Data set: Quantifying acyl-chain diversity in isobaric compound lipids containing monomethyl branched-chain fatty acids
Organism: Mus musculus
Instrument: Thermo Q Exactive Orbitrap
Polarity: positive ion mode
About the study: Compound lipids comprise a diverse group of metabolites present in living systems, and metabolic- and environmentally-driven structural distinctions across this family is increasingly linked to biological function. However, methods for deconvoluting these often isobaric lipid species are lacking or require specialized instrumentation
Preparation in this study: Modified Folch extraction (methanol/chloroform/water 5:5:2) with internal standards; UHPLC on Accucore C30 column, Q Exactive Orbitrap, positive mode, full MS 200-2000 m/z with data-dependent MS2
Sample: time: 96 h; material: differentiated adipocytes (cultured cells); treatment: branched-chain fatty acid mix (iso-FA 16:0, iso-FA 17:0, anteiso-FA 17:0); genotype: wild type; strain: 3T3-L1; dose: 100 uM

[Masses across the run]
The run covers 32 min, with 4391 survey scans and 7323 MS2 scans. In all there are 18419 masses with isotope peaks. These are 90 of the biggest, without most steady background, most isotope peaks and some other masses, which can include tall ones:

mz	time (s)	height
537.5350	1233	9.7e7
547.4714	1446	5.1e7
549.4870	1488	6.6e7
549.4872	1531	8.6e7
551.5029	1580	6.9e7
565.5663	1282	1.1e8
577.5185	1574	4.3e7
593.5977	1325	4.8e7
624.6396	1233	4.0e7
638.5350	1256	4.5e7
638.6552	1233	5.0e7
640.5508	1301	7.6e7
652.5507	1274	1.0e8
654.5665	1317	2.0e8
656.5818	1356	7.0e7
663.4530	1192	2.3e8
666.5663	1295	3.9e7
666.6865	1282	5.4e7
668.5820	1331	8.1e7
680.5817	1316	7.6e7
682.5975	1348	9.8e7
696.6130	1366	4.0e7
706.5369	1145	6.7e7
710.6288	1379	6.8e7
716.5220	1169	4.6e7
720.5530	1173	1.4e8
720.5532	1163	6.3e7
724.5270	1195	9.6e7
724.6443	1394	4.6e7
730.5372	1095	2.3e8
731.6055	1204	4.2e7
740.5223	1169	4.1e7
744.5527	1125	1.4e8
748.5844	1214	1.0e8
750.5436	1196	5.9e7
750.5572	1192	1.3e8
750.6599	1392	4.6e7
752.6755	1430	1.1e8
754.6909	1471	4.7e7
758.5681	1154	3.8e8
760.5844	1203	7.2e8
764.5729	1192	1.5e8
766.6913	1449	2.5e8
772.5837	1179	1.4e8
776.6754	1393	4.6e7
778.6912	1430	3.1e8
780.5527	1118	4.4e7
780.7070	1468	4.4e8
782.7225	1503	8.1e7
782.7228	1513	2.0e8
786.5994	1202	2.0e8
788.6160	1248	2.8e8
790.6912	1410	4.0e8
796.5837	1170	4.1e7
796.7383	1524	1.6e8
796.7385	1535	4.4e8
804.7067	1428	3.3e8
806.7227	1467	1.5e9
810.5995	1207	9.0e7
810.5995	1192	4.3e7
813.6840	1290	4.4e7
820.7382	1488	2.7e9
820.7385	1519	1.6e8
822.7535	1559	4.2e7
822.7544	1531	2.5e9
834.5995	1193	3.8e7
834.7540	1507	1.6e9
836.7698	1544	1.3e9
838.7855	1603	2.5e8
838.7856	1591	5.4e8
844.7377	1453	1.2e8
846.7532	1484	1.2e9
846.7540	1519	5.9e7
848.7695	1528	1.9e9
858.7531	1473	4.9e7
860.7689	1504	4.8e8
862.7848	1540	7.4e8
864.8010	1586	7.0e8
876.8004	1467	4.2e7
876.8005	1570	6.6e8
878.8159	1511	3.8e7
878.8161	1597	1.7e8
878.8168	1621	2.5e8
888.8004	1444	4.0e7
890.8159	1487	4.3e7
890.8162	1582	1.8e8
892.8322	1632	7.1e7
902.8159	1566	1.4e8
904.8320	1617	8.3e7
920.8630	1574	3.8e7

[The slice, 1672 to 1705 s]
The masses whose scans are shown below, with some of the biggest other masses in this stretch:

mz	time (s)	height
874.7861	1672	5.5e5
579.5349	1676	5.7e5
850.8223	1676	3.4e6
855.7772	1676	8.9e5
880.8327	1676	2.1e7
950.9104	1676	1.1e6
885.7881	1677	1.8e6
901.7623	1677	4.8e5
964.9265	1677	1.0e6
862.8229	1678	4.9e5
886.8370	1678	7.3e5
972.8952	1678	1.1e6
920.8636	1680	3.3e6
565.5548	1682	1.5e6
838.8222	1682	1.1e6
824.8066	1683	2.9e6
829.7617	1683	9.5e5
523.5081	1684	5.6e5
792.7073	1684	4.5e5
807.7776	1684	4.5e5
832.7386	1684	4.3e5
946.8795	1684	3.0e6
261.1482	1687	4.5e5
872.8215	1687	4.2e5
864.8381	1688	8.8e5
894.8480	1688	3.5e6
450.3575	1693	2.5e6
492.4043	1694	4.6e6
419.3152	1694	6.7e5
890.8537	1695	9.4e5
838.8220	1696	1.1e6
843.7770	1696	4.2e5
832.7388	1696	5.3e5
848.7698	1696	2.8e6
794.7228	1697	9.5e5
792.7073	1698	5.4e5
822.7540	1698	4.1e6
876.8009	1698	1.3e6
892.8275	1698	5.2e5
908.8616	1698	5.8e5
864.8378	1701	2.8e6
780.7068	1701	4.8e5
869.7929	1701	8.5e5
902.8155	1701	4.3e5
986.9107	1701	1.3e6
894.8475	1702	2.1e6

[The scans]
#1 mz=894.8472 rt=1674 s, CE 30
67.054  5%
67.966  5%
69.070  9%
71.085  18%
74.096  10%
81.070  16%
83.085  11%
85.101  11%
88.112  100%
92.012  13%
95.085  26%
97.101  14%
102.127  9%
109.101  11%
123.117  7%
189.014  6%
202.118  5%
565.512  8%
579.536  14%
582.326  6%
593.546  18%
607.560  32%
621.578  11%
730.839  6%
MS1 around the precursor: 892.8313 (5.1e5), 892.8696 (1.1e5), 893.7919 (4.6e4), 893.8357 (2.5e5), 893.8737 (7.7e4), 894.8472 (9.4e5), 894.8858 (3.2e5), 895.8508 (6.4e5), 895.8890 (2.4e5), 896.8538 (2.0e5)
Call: The ion is C56H112NO6+.
Assigned peaks: 621.578 = C40H77O4+; 123.117 = C9H15+; 109.101 = C8H13+; 97.101 = C7H13+; 95.085 = C7H11+; 85.101 = C6H13+; 83.085 = C6H11+; 81.070 = C6H9+; 71.085 = C5H11+; 69.070 = C5H9+; 67.054 = C5H7+

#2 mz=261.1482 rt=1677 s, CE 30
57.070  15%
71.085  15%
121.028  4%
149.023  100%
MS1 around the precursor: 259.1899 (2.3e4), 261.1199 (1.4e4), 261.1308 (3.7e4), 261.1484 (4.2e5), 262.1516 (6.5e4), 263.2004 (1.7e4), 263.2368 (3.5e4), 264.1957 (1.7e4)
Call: The ion is C16H21O3+.
Assigned peaks: 149.023 = C8H5O3+; 121.028 = C7H5O2+; 71.085 = C5H11+; 57.070 = C4H9+

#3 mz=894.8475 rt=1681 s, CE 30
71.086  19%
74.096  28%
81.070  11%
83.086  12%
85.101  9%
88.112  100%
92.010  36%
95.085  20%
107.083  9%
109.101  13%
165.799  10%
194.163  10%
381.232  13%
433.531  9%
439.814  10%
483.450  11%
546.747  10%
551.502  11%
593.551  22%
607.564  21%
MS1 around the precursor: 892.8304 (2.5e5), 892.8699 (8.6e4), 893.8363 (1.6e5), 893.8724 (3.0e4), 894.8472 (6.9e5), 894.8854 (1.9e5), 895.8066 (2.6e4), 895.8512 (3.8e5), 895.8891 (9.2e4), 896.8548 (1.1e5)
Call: The ion is C56H112NO6+.
Assigned peaks: 607.564 = C39H75O4+; 551.502 = C35H67O4+; 109.101 = C8H13+; 95.085 = C7H11+; 85.101 = C6H13+; 83.086 = C6H11+; 81.070 = C6H9+; 71.086 = C5H11+

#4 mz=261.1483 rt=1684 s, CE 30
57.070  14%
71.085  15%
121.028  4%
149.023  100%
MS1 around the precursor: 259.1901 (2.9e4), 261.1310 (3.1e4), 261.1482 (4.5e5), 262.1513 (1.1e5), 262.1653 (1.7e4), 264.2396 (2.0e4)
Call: The ion is C16H21O3+.
Assigned peaks: 149.023 = C8H5O3+; 71.085 = C5H11+; 57.070 = C4H9+

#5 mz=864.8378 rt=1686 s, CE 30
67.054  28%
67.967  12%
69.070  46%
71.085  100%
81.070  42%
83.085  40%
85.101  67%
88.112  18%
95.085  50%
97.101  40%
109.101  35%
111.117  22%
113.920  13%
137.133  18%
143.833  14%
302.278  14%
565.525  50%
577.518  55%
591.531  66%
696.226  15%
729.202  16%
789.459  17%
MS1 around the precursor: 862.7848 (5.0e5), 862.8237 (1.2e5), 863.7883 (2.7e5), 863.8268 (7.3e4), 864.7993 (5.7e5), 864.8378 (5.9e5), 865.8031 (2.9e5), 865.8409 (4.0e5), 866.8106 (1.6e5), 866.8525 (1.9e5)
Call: C55H110NO5+; most likely C55H106O5 as [M+NH4]+. No structure assigned. A better scan would help confirm this.
Assigned peaks: 137.133 = C10H17+; 111.117 = C8H15+; 109.101 = C8H13+; 97.101 = C7H13+; 95.085 = C7H11+; 85.101 = C6H13+; 83.085 = C6H11+; 81.070 = C6H9+; 71.085 = C5H11+; 69.070 = C5H9+; 67.054 = C5H7+

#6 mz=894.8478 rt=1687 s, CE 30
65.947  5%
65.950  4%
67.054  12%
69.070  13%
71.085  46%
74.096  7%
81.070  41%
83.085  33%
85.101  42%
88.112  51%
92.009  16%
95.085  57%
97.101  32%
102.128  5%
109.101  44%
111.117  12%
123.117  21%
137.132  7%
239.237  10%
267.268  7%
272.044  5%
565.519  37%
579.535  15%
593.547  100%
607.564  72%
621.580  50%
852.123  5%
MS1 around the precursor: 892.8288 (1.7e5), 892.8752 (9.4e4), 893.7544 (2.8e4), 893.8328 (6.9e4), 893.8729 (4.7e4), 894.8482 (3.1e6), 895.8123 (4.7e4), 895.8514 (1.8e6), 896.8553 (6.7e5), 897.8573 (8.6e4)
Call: The ion is C56H112NO6+.
Assigned peaks: 621.580 = C40H77O4+; 607.564 = C39H75O4+; 593.547 = C38H73O4+; 579.535 = C37H71O4+; 565.519 = C36H69O4+; 267.268 = C18H35O+; 137.132 = C10H17+; 123.117 = C9H15+; 111.117 = C8H15+; 109.101 = C8H13+; 97.101 = C7H13+; 95.085 = C7H11+; 85.101 = C6H13+; 83.085 = C6H11+; 81.070 = C6H9+; 71.085 = C5H11+; 69.070 = C5H9+; 67.054 = C5H7+

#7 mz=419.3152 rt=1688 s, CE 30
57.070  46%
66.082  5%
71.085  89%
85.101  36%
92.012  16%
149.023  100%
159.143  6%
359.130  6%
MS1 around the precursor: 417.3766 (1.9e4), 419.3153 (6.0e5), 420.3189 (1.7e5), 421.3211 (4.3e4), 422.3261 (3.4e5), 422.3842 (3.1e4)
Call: C26H43O4+; most likely C26H42O4 as [M+H]+. No structure assigned.
Assigned peaks: 149.023 = C8H5O3+; 85.101 = C6H13+; 71.085 = C5H11+; 57.070 = C4H9+

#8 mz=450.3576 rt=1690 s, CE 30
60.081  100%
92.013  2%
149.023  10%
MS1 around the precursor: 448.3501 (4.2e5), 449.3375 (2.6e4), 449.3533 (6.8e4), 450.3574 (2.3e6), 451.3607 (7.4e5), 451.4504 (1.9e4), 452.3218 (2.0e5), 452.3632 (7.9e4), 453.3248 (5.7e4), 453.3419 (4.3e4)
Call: The ion is C27H48NO4+. A better scan would help confirm this.
Assigned peaks: 149.023 = C8H5O3+; 60.081 = C3H10N+

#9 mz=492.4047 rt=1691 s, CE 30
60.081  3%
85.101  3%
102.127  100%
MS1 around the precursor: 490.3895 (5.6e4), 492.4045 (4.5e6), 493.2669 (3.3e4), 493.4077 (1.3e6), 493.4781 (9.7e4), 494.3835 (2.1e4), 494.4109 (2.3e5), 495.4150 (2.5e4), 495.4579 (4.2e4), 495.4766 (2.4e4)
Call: Ion formula probably C30H54NO4+.

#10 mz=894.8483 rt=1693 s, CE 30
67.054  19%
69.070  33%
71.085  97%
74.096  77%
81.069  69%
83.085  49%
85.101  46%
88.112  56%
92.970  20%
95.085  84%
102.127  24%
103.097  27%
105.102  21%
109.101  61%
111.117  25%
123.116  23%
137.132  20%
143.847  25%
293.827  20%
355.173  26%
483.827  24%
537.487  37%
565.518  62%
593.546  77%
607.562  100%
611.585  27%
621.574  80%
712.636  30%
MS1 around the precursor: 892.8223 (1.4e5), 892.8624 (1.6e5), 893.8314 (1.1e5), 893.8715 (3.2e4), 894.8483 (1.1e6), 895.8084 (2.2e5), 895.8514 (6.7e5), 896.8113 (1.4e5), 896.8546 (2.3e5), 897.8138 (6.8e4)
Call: The ion is C56H112NO6+.
Assigned peaks: 565.518 = C36H69O4+; 537.487 = C34H65O4+; 137.132 = C10H17+; 123.116 = C9H15+; 111.117 = C8H15+; 109.101 = C8H13+; 95.085 = C7H11+; 85.101 = C6H13+; 83.085 = C6H11+; 81.069 = C6H9+; 71.085 = C5H11+; 69.070 = C5H9+; 67.054 = C5H7+

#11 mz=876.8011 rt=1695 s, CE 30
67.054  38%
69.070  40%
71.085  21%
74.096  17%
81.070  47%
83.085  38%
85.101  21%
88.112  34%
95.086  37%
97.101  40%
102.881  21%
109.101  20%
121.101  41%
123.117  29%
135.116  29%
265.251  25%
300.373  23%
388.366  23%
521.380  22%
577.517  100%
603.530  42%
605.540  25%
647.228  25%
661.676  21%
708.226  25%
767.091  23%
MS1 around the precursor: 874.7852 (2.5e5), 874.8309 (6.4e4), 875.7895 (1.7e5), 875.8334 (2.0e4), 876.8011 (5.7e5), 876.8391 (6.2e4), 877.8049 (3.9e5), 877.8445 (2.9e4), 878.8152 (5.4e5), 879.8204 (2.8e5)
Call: The ion is C55H106NO6+.
Assigned peaks: 577.517 = C37H69O4+; 265.251 = C18H33O+; 135.116 = C10H15+; 123.117 = C9H15+; 121.101 = C9H13+; 109.101 = C8H13+; 97.101 = C7H13+; 95.086 = C7H11+; 85.101 = C6H13+; 83.085 = C6H11+; 81.070 = C6H9+; 71.085 = C5H11+; 69.070 = C5H9+; 67.054 = C5H7+

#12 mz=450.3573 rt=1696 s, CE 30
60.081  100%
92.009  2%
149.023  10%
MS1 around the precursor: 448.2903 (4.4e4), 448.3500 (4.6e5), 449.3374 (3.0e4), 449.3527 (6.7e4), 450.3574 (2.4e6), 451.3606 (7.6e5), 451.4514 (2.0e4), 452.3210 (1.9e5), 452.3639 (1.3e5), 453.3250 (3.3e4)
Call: The ion is C27H48NO4+.
Assigned peaks: 149.023 = C8H5O3+; 60.081 = C3H10N+

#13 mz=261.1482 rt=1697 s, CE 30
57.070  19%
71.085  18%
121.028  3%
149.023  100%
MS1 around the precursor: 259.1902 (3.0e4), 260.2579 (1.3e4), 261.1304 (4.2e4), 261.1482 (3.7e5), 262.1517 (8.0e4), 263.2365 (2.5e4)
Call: The ion is C16H21O3+.
Assigned peaks: 149.023 = C8H5O3+; 71.085 = C5H11+; 57.070 = C4H9+

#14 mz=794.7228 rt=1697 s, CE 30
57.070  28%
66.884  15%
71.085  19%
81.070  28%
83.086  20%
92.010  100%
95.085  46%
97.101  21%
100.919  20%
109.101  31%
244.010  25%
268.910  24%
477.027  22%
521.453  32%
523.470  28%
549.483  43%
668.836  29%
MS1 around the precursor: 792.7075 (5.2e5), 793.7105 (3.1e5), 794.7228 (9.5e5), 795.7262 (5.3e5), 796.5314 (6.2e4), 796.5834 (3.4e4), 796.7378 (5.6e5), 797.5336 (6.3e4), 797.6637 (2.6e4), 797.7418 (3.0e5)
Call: Lipid: TG 46:1 (C49H92O6, [M+NH4]+). Only the total of carbons and double bonds is known.
Assigned peaks: 523.470 = C33H63O4+; 521.453 = C33H61O4+; 109.101 = C8H13+; 97.101 = C7H13+; 95.085 = C7H11+; 83.086 = C6H11+; 81.070 = C6H9+; 71.085 = C5H11+; 57.070 = C4H9+

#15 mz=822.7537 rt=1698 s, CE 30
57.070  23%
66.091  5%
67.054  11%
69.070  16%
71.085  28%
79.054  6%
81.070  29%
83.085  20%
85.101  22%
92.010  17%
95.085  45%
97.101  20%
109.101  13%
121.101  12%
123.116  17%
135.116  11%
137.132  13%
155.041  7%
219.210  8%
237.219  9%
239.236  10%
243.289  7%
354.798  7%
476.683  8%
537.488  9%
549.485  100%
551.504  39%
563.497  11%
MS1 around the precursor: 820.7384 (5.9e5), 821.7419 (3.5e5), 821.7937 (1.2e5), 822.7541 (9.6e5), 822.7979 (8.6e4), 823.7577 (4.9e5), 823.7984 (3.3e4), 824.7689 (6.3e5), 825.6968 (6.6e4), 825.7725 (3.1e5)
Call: Level 3: TG 48:1 | C51H96O6 | [M+NH4]+.
Assigned peaks: 551.504 = C35H67O4+; 549.485 = C35H65O4+; 537.488 = C34H65O4+; 239.236 = C16H31O+; 219.210 = C16H27+; 137.132 = C10H17+; 135.116 = C10H15+; 123.116 = C9H15+; 121.101 = C9H13+; 109.101 = C8H13+; 97.101 = C7H13+; 95.085 = C7H11+; 85.101 = C6H13+; 83.085 = C6H11+; 81.070 = C6H9+; 79.054 = C6H7+; 71.085 = C5H11+; 69.070 = C5H9+; 67.054 = C5H7+; 57.070 = C4H9+

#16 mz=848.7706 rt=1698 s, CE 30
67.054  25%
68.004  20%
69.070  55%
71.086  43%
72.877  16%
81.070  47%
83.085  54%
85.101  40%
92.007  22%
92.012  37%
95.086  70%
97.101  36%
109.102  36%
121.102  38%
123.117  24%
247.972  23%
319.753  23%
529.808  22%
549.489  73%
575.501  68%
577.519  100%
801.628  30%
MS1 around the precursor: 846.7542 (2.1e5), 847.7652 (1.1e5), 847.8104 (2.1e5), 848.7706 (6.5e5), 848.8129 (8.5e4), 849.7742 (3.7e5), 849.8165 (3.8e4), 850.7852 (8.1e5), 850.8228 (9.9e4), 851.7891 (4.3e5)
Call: The ion is C53H102NO6+. Likely class: Glycerolipids.
Assigned peaks: 577.519 = C37H69O4+; 575.501 = C37H67O4+; 123.117 = C9H15+; 121.102 = C9H13+; 109.102 = C8H13+; 97.101 = C7H13+; 95.086 = C7H11+; 85.101 = C6H13+; 83.085 = C6H11+; 81.070 = C6H9+; 71.086 = C5H11+; 69.070 = C5H9+; 67.054 = C5H7+

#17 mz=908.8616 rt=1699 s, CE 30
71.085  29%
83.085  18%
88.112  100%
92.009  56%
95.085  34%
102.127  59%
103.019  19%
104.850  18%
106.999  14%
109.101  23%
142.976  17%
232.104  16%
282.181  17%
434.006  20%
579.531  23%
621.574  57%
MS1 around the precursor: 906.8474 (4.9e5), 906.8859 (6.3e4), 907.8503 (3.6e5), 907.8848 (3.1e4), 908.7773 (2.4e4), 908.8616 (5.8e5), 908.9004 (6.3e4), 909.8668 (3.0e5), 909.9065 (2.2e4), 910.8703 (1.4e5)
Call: The ion is C57H114NO6+.
Assigned peaks: 282.181 = C16H26O4+•; 109.101 = C8H13+; 95.085 = C7H11+; 83.085 = C6H11+; 71.085 = C5H11+

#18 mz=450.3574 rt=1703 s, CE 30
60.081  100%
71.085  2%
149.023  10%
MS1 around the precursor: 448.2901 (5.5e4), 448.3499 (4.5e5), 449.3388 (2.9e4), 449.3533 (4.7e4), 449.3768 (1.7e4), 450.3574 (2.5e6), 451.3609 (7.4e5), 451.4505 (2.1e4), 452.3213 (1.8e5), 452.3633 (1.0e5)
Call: The ion is C27H48NO4+.
Assigned peaks: 149.023 = C8H5O3+; 60.081 = C3H10N+

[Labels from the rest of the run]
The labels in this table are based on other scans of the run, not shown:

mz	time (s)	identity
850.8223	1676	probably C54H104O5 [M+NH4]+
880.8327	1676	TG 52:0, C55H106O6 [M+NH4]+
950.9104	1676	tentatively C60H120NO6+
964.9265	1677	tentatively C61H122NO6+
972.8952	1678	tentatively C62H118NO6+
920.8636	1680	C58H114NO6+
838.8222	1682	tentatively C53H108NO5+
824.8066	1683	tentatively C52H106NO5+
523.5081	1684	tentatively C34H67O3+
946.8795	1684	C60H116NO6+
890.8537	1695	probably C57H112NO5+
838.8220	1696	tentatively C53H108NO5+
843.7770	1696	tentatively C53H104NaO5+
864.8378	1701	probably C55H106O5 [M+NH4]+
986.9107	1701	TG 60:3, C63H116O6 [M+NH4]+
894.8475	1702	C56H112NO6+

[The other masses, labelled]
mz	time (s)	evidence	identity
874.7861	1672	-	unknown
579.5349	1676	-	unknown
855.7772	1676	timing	probably [M+Na]+ of the molecule that gives 850.8223 (C54H104O5)
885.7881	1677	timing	probably [M+Na]+ of the molecule that gives 880.8327 (TG 52:0)
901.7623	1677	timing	probably [M+K]+ of the molecule that gives 880.8327 (TG 52:0)
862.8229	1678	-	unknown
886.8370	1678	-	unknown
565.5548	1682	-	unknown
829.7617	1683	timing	probably [M+Na]+ of the molecule that gives 824.8066 (tentatively C52H102O5)
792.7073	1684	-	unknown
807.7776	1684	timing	probably [M+H]+ of the molecule that gives 824.8066 (tentatively C52H102O5)
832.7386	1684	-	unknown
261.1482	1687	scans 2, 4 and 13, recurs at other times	C16H21O3+ (perhaps background, or a peak's tail)
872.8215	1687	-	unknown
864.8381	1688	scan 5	probably C55H106O5 [M+NH4]+
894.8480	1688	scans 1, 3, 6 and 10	C56H112NO6+
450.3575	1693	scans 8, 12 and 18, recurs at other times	probably C27H48NO4+ (perhaps background, or a peak's tail)
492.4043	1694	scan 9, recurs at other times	tentatively C30H54NO4+ (perhaps background, or a peak's tail)
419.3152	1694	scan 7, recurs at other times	probably C26H42O4 [M+H]+ (perhaps background, or a peak's tail)
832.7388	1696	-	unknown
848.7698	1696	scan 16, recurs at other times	C53H102NO6+ (perhaps background, or a peak's tail)
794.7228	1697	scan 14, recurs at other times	TG 46:1, C49H92O6 [M+NH4]+ (perhaps background, or a peak's tail)
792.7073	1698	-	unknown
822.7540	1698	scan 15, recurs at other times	TG 48:1, C51H96O6 [M+NH4]+ (perhaps background, or a peak's tail)
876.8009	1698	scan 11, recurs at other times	C55H106NO6+ (perhaps background, or a peak's tail)
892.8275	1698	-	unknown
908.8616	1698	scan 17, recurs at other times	C57H114NO6+ (perhaps background, or a peak's tail)
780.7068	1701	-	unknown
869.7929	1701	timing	probably [M+Na]+ of the molecule that gives 864.8378 (C55H106O5)
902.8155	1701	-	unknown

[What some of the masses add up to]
- At 1676 s, 3 masses probably come from one molecule, TG 52:0 (C55H106O6): 880.8327 [M+NH4]+, 885.7881 [M+Na]+ and 901.7623 [M+K]+.
- At 1676 s, 2 masses probably come from one molecule, C54H104O5: 850.8223 [M+NH4]+ and 855.7772 [M+Na]+.
- At 1683 s, 3 masses probably come from one molecule, C52H102O5: 824.8066 [M+NH4]+, 807.7776 [M+H]+ and 829.7617 [M+Na]+.
- At 1701 s, 2 masses probably come from one molecule, C55H106O5: 864.8378 [M+NH4]+ and 869.7929 [M+Na]+.